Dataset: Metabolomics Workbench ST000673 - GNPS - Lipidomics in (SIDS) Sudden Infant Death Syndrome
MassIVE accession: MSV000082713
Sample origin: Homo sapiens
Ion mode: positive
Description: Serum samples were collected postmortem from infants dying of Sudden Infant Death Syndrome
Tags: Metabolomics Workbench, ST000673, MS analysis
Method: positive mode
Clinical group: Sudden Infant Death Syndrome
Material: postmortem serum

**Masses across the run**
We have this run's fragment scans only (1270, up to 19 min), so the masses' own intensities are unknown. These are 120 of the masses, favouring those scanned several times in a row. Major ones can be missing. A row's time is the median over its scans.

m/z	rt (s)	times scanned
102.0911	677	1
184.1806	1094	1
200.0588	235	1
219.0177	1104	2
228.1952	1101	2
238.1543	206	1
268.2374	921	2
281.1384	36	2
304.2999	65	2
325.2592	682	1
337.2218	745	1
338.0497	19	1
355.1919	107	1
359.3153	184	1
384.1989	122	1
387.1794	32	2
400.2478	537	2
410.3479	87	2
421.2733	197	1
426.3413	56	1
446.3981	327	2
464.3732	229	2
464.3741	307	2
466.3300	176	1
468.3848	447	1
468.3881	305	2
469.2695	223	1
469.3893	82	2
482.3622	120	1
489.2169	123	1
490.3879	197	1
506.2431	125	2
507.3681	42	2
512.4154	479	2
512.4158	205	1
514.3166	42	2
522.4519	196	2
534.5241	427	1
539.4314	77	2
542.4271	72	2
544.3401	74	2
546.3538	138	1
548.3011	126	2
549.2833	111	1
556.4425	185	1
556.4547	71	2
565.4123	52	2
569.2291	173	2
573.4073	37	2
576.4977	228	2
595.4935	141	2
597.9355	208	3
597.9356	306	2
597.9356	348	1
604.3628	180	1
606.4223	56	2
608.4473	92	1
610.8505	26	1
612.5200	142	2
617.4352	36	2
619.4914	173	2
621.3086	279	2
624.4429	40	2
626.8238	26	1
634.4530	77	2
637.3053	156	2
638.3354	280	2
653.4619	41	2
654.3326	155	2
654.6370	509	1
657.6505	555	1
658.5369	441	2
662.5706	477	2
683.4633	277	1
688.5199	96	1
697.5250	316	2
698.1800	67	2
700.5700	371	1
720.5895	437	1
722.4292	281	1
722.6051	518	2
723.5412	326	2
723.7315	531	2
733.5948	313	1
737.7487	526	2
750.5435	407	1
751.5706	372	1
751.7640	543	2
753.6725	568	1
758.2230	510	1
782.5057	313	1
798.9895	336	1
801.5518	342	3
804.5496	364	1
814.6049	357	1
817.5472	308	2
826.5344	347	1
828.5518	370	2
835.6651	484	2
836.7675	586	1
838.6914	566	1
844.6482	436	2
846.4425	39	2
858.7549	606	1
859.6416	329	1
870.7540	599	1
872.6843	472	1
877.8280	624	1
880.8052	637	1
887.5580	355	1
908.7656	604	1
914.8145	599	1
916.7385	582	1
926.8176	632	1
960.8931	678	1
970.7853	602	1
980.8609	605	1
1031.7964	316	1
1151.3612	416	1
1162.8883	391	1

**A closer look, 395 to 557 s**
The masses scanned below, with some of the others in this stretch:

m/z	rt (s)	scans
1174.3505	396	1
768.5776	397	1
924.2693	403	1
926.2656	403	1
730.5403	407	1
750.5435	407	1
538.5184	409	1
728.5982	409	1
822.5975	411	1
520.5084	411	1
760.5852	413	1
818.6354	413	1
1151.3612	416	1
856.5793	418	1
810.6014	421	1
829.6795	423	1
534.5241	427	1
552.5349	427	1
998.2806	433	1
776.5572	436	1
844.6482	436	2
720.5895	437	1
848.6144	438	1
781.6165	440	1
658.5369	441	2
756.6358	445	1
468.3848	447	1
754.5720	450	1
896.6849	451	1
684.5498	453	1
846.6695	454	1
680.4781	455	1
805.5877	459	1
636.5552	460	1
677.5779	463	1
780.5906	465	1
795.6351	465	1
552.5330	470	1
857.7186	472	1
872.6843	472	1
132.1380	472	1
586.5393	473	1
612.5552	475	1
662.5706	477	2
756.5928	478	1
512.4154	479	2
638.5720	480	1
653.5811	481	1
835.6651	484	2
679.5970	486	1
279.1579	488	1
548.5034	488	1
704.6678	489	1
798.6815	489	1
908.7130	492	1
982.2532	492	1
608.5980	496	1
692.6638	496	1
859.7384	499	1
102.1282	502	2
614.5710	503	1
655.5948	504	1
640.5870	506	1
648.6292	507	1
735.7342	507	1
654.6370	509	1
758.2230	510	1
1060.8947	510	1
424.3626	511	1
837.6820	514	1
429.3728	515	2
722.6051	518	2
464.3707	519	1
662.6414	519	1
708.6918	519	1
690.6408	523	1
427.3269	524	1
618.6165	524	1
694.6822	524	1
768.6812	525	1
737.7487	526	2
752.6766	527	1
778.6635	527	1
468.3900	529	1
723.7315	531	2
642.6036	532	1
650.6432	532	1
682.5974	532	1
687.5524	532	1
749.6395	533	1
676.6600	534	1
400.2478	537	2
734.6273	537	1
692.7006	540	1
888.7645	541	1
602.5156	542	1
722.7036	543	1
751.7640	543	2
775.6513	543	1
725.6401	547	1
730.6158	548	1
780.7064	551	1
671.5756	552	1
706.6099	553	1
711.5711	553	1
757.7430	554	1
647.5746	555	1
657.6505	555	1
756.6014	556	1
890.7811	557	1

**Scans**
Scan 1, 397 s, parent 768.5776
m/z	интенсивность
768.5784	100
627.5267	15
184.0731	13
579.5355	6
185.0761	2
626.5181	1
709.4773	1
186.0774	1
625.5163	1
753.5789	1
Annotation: The ion is best explained as C40H83NO10P+.
Annotated peaks: 184.0731: C5H15NO4P+; 579.5355: C37H71O4+; 625.5163: C34H74O7P+; 768.5784: precursor

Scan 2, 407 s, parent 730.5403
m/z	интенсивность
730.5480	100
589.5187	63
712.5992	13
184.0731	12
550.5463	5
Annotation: Level 4: C40H77NO8P+.
Annotated peaks: 184.0731: C5H15NO4P+; 589.5187: C38H69O4+; 730.5480: precursor

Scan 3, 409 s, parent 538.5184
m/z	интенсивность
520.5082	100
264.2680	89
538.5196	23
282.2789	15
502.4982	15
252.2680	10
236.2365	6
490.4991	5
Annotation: Level 3: Cer 18:1;O2/16:0 | C34H67NO3 | [M+H]+.
Annotated peaks: 236.2365: C16H30N+; 252.2680: C17H34N+; 264.2680: C18H34N+; 282.2789: C18H36NO+; 490.4991: C33H64NO+ (CH4O2 lost); 502.4982: C34H64NO+ (2 H2O lost); 520.5082: C34H66NO2+ (H2O lost); 538.5196: precursor

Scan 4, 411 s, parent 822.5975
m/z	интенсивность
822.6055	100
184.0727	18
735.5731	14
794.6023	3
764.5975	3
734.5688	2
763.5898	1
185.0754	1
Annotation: Composition C47H85NO8P+; not identified further. Estimated probability 0.91. Likely class: Glycerophospholipids.
Annotated peaks: 184.0727: C5H15NO4P+; 764.5975: C45H83NO6P+ (C2H2O2 lost); 822.6055: precursor

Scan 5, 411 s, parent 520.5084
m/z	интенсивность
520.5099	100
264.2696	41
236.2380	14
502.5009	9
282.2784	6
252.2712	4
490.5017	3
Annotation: Comes out with scan 3, and the two masses fit one molecule, C34H67NO3, as [M+H]+ there and [M+H-H2O]+ here. The ion is then C34H66NO2+.
Annotated peaks: 236.2380: C16H30N+; 264.2696: C18H34N+; 282.2784: C18H36NO+; 490.5017: C33H64NO+ (CH2O lost); 502.5009: C34H64NO+ (H2O lost); 520.5099: precursor

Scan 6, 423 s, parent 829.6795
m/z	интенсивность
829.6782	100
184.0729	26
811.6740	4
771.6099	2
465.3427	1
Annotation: Likely formula C47H93N2O7P ([M+H]+, ion C47H94N2O7P+). Estimated probability 0.92.
Annotated peaks: 184.0729: C5H15NO4P+; 811.6740: C47H92N2O6P+ (H2O lost); 829.6782: precursor

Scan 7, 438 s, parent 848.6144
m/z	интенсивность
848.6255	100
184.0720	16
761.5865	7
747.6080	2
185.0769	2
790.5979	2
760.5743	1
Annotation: Level 4: C49H87NO8P+.
Annotated peaks: 747.6080: C46H84O5P+; 761.5865: C46H82O6P+ (C3H5NO2 lost); 848.6255: precursor

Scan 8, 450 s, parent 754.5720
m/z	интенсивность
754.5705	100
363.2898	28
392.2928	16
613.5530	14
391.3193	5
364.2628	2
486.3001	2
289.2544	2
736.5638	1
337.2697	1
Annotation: A weak lead: PE O-38:4, C43H80NO7P, [M+H]+. Estimated probability 0.59.
Annotated peaks: 289.2544: C20H33O+; 363.2898: C23H39O3+; 391.3193: C25H43O3+; 392.2928: C20H43NO4P+; 486.3001: C25H45NO6P+; 613.5530: C41H73O3+; 736.5638: C43H79NO6P+ (H2O lost); 754.5705: precursor

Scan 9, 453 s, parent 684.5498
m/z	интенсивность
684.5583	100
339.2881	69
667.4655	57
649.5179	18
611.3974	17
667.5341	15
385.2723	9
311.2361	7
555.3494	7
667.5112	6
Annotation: Likely formula C43H70O5 ([M+NH4]+, ion C43H74NO5+). Estimated probability 0.97. Likely class: Glycerolipids.
Annotated peaks: 311.2361: C22H31O+; 339.2881: C21H39O3+; 385.2723: C25H37O3+; 649.5179: C43H69O4+ (H2O + NH3 lost); 667.5341: C43H71O5+ (NH3 lost); 684.5583: precursor

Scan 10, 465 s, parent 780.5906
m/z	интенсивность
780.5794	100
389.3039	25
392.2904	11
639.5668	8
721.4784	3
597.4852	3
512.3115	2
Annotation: Composition C45H83NO7P+; not identified further. Estimated probability 1.00. Likely class: Glycerophospholipids.
Annotated peaks: 389.3039: C25H41O3+; 392.2904: C24H40O4+•; 512.3115: C27H47NO6P+

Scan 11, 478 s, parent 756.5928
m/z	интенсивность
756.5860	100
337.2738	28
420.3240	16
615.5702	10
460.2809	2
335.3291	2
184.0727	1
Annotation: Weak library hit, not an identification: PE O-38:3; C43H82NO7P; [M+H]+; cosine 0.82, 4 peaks.

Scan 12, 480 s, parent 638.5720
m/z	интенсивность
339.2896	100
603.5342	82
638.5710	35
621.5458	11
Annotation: Likely formula C39H72O5 ([M+NH4]+, ion C39H76NO5+). Estimated probability 1.00. Likely class: Glycerolipids.
Annotated peaks: 339.2896: C21H39O3+; 603.5342: C39H71O4+ (H2O + NH3 lost); 621.5458: C39H73O5+ (NH3 lost); 638.5710: precursor

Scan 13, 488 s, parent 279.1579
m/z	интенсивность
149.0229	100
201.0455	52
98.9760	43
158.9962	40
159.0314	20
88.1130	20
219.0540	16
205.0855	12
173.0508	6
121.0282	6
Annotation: Likely calcium adduct ion: CaC10H27N2O4+. Estimated probability 0.73.

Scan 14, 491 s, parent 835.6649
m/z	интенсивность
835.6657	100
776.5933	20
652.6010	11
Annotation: Lipid SM 42:2;O2 (C47H93N2O6P, [M+Na]+); chains and positions are not fixed. Estimated probability 0.95.
Annotated peaks: 776.5933: C44H84NNaO6P+ (C3H9N lost); 835.6657: precursor

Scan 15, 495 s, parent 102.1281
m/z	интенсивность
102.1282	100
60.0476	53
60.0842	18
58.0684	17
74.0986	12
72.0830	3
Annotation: Best ion formula, uncertain: C6H16N+.

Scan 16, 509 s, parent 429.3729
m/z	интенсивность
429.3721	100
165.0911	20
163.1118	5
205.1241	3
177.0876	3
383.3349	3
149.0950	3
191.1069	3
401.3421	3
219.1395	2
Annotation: Composition C29H49O2+; not identified further. This scan alone may not settle the call. Estimated probability 0.96.
Annotated peaks: 163.1118: C11H15O+; 165.0911: C10H13O2+; 191.1069: C12H15O2+; 219.1395: C14H19O2+; 401.3421: C27H45O2+ (C2H4 lost); 429.3721: precursor

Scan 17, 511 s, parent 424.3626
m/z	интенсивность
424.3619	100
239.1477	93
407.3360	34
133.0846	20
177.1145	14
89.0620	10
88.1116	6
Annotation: Best ion formula, uncertain: C22H50NO6+. The call may need more than this one scan.

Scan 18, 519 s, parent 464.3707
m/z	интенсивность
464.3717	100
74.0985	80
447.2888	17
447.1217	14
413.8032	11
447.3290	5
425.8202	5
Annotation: Best ion formula, uncertain: C28H50NO4+. This scan alone may not settle the call.

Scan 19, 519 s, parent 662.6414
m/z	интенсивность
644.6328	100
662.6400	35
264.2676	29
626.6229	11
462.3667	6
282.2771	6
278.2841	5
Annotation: A weak lead: Cer 43:2;O2, C43H83NO3, [M+H]+. Estimated probability 0.57.
Annotated peaks: 264.2676: C18H34N+; 278.2841: C19H36N+; 626.6229: C43H80NO+ (2 H2O lost); 644.6328: C43H82NO2+ (H2O lost); 662.6400: precursor

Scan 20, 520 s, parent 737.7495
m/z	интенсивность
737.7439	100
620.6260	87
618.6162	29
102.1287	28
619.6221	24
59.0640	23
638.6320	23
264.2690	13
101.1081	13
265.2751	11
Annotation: By mass alone: 102.1287 C6H16N+, 101.1081 C5H13N2+. Formula candidates: C47H97N2O3+ 0.10.

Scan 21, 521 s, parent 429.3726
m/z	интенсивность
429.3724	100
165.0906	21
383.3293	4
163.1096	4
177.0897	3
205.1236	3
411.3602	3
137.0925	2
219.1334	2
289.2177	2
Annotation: Composition C29H49O2+; not identified further. This scan alone may not settle the call. Estimated probability 0.95.
Annotated peaks: 165.0906: C10H13O2+; 205.1236: C13H17O2+; 289.2177: C19H29O2+; 383.3293: C27H43O+ (C2H6O lost); 429.3724: precursor

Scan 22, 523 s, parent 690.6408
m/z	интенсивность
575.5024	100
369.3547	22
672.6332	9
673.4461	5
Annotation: Best ion formula, uncertain: C44H84NO4+. Estimated probability 0.50.
Annotated peaks: 575.5024: C37H67O4+; 672.6332: C44H82NO3+ (H2O lost)
Possible structures for C44H83NO4 [M+H]+ (probability): CCCCCCCCC=CCCCCCCCCC(CCCCCCCCC=CCCCCCCCC(=O)OC)OC(=O)CCCN(C)C 16%; other 84%

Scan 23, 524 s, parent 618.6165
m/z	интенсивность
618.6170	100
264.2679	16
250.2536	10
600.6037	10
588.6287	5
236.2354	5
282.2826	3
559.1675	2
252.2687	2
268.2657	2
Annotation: Composition C41H80NO2+; not identified further. Estimated probability 0.98. Likely class: Sphingolipids. This scan alone may not settle the call.
Annotated peaks: 250.2536: C17H32N+; 252.2687: C17H34N+; 264.2679: C18H34N+; 618.6170: precursor

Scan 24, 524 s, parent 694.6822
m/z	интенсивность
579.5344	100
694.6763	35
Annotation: Likely inorganic or metal-containing ion. Estimated probability 0.80.

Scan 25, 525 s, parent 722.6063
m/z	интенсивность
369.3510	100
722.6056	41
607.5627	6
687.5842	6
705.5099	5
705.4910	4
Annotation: Probably CE 20:4;O2, C47H76O4, as [M+NH4]+. Estimated probability 0.88.
Annotated peaks: 369.3510: C27H45+; 722.6056: precursor

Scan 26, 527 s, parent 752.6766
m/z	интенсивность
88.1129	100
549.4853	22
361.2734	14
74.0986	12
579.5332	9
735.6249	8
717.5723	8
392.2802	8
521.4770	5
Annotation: Best ion formula, uncertain: C46H90NO6+. Estimated probability 0.60.
Annotated peaks: 361.2734: C23H37O3+; 392.2802: C23H38NO4+; 579.5332: C37H71O4+

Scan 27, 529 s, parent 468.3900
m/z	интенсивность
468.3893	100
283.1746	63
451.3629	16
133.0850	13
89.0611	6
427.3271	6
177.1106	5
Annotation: Best ion formula, uncertain: C24H54NO7+. The call may need more than this one scan. Estimated probability 0.68.
Annotated peaks: 283.1746: C12H27O7+; 451.3629: C24H51O7+ (NH3 lost); 468.3893: precursor

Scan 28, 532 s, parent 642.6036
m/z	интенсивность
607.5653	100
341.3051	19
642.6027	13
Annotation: Best ion formula, uncertain: C39H80NO5+.
Annotated peaks: 341.3051: C21H41O3+; 607.5653: C39H75O4+ (H2O + NH3 lost); 642.6027: precursor

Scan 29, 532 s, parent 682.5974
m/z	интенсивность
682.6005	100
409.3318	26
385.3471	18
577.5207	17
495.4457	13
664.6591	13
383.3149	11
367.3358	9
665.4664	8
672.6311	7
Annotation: [M+NH4]+ of TG 38:1, C41H76O6 (rule-based lipid annotation).
Annotated peaks: 367.3358: C27H43+; 383.3149: C23H43O4+; 409.3318: C25H45O4+; 577.5207: C37H69O4+; 682.6005: precursor

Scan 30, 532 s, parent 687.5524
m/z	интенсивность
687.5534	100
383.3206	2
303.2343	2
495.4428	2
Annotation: Comes out with scan 29, and together they fit one molecule, C41H76O6, as [M+NH4]+ there and [M+Na]+ here. That would make the ion C41H76NaO6+.

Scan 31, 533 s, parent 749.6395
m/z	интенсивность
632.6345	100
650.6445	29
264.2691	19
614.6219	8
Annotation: Formula candidates: C45H85N2O6+ 0.20.

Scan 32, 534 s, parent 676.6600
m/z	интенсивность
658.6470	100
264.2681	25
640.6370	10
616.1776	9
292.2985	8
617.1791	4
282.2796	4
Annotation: A weak lead: Cer 44:2;O2, C44H85NO3, [M+H]+. Estimated probability 0.58.
Annotated peaks: 264.2681: C18H34N+; 282.2796: C18H36NO+; 640.6370: C44H82NO+ (2 H2O lost); 658.6470: C44H84NO2+ (H2O lost)

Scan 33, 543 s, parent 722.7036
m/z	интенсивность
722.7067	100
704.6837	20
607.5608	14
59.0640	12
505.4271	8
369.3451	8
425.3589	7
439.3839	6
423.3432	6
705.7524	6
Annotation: No confident match or formula.

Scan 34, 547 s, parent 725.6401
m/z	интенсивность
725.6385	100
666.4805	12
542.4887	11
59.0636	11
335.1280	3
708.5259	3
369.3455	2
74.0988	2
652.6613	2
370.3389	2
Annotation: Composition C43H85N2O6+; not identified further. Another ion of the same compound would help confirm this.

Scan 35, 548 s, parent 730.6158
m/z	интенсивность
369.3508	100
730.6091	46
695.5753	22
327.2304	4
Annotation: Probably CE 22:6;O, C49H76O3, as [M+NH4]+. Estimated probability 0.85.
Annotated peaks: 369.3508: C27H45+; 695.5753: C49H75O2+ (H2O + NH3 lost); 730.6091: precursor

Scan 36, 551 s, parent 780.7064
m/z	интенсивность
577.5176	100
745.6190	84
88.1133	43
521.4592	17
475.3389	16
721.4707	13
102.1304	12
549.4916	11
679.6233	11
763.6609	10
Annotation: Composition C48H94NO6+; not identified further. This scan alone may not settle the call.

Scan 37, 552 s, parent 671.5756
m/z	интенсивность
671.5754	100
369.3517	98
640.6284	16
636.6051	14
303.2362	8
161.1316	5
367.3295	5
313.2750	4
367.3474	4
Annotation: Probably CE 20:5, C47H74O2, as [M+H]+. This scan alone may not settle the call. Estimated probability 0.71.
Annotated peaks: 369.3517: C27H45+; 671.5754: precursor

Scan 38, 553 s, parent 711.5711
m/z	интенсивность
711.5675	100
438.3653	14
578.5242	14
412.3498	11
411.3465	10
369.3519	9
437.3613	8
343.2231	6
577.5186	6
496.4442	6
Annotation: Best ion formula, uncertain: C47H76NaO3+. Another ion of the same compound would help confirm this.

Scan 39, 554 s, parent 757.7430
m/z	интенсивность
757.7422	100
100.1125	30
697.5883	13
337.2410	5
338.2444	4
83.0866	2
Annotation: By mass alone: 100.1125 C6H14N+, 83.0866 C6H11+.

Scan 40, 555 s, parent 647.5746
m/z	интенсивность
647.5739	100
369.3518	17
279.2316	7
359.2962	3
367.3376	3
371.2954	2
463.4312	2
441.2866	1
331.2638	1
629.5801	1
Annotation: Probably CE 18:3, C45H74O2, as [M+H]+. Estimated probability 0.89.
Annotated peaks: 279.2316: C18H31O2+; 331.2638: C22H35O2+; 359.2962: C24H39O2+; 367.3376: C27H43+; 369.3518: C27H45+; 371.2954: C25H39O2+; 463.4312: C34H55+; 647.5739: precursor

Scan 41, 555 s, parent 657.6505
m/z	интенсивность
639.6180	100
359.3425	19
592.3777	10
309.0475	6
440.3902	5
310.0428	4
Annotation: Formula candidates: C40H85N2O4+ 0.10.

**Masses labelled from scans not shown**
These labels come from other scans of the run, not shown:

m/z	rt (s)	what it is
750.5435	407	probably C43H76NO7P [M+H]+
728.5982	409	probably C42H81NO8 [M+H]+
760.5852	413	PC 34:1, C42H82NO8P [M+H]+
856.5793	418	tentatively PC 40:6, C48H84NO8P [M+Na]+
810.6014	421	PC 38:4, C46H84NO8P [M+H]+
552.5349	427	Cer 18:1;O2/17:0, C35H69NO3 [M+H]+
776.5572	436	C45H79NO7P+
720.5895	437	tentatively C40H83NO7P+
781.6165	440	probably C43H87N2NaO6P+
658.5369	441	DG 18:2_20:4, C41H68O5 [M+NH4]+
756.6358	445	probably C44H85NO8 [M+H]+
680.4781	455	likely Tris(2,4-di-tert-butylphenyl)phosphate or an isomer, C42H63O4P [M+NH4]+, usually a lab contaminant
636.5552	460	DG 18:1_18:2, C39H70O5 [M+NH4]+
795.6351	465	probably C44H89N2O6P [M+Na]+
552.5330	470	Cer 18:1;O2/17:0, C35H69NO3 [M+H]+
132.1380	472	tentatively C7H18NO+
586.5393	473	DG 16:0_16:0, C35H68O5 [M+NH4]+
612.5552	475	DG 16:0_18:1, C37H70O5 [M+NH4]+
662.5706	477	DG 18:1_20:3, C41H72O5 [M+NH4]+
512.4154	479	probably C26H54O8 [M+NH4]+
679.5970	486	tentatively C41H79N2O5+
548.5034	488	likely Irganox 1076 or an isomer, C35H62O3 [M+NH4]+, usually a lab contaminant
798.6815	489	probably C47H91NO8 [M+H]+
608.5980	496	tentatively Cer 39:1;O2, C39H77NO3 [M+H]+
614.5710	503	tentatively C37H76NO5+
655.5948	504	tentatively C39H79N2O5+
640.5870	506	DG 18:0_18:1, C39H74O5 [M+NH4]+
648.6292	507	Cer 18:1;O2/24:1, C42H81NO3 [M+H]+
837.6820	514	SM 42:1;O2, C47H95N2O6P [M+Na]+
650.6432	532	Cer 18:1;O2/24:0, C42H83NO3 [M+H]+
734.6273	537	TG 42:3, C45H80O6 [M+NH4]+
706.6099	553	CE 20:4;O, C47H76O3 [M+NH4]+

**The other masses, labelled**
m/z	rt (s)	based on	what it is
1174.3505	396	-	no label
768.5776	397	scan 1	C40H83NO10P+
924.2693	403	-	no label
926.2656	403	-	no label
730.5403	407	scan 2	C40H77NO8P+
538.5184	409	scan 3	Cer 18:1;O2/16:0, C34H67NO3 [M+H]+
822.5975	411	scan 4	C47H85NO8P+
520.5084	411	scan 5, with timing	probably [M+H-H2O]+ of the molecule that gives 538.5184 (Cer 18:1;O2/16:0)
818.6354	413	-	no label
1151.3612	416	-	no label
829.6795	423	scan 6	probably C47H93N2O7P [M+H]+
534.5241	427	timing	probably [M+H-H2O]+ of the molecule that gives 552.5349 (Cer 18:1;O2/17:0)
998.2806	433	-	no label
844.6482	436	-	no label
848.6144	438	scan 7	C49H87NO8P+
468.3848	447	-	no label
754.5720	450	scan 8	tentatively PE O-38:4, C43H80NO7P [M+H]+
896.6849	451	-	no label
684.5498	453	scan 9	probably C43H70O5 [M+NH4]+
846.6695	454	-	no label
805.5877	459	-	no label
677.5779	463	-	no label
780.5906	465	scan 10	C45H83NO7P+
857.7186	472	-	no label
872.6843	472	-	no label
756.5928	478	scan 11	no label
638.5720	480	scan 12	probably C39H72O5 [M+NH4]+
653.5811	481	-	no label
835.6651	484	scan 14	SM 42:2;O2, C47H93N2O6P [M+Na]+
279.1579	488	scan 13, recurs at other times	probably a calcium adduct ion (perhaps background, or a peak's tail)
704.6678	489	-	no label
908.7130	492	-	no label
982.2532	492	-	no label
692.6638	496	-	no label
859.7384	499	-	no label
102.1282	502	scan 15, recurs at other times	tentatively C6H16N+ (perhaps background, or a peak's tail)
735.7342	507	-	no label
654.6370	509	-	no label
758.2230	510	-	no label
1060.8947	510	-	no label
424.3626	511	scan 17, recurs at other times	tentatively C22H50NO6+ (perhaps background, or a peak's tail)
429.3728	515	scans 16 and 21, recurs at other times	probably C29H49O2+ (perhaps background, or a peak's tail)
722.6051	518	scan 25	likely CE 20:4;O2, C47H76O4 [M+NH4]+
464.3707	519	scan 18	tentatively C28H50NO4+
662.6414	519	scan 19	tentatively Cer 43:2;O2, C43H83NO3 [M+H]+
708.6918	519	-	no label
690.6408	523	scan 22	tentatively C44H84NO4+
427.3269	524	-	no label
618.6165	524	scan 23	probably C41H80NO2+
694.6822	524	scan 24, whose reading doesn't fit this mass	no label
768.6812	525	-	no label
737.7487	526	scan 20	no label
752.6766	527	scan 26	tentatively C46H90NO6+
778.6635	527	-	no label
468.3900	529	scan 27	tentatively C24H54NO7+
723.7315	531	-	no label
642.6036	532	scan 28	tentatively C39H80NO5+
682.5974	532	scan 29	TG 38:1, C41H76O6 [M+NH4]+
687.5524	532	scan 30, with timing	probably [M+Na]+ of the molecule that gives 682.5974 (TG 38:1)
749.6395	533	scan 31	no label
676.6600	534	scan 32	tentatively Cer 44:2;O2, C44H85NO3 [M+H]+
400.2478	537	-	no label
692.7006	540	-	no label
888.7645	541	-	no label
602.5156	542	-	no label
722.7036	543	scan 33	no label
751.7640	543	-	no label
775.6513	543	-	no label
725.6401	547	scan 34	probably C43H85N2O6+
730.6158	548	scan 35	likely CE 22:6;O, C49H76O3 [M+NH4]+
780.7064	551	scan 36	probably C48H94NO6+
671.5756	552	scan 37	likely CE 20:5, C47H74O2 [M+H]+
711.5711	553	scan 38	tentatively C47H76NaO3+
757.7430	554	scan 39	no label
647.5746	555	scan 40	likely CE 18:3, C45H74O2 [M+H]+
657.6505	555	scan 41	no label
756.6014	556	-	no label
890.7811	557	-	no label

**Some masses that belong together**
- At 409 s, 2 masses probably come from one molecule, Cer 18:1;O2/16:0 (C34H67NO3): 538.5184 [M+H]+ and 520.5084 [M+H-H2O]+.
- At 427 s, 2 masses probably come from one molecule, Cer 18:1;O2/17:0 (C35H69NO3): 552.5349 [M+H]+ and 534.5241 [M+H-H2O]+.
- At 532 s, 2 masses probably come from one molecule, TG 38:1 (C41H76O6): 682.5974 [M+NH4]+ and 687.5524 [M+Na]+.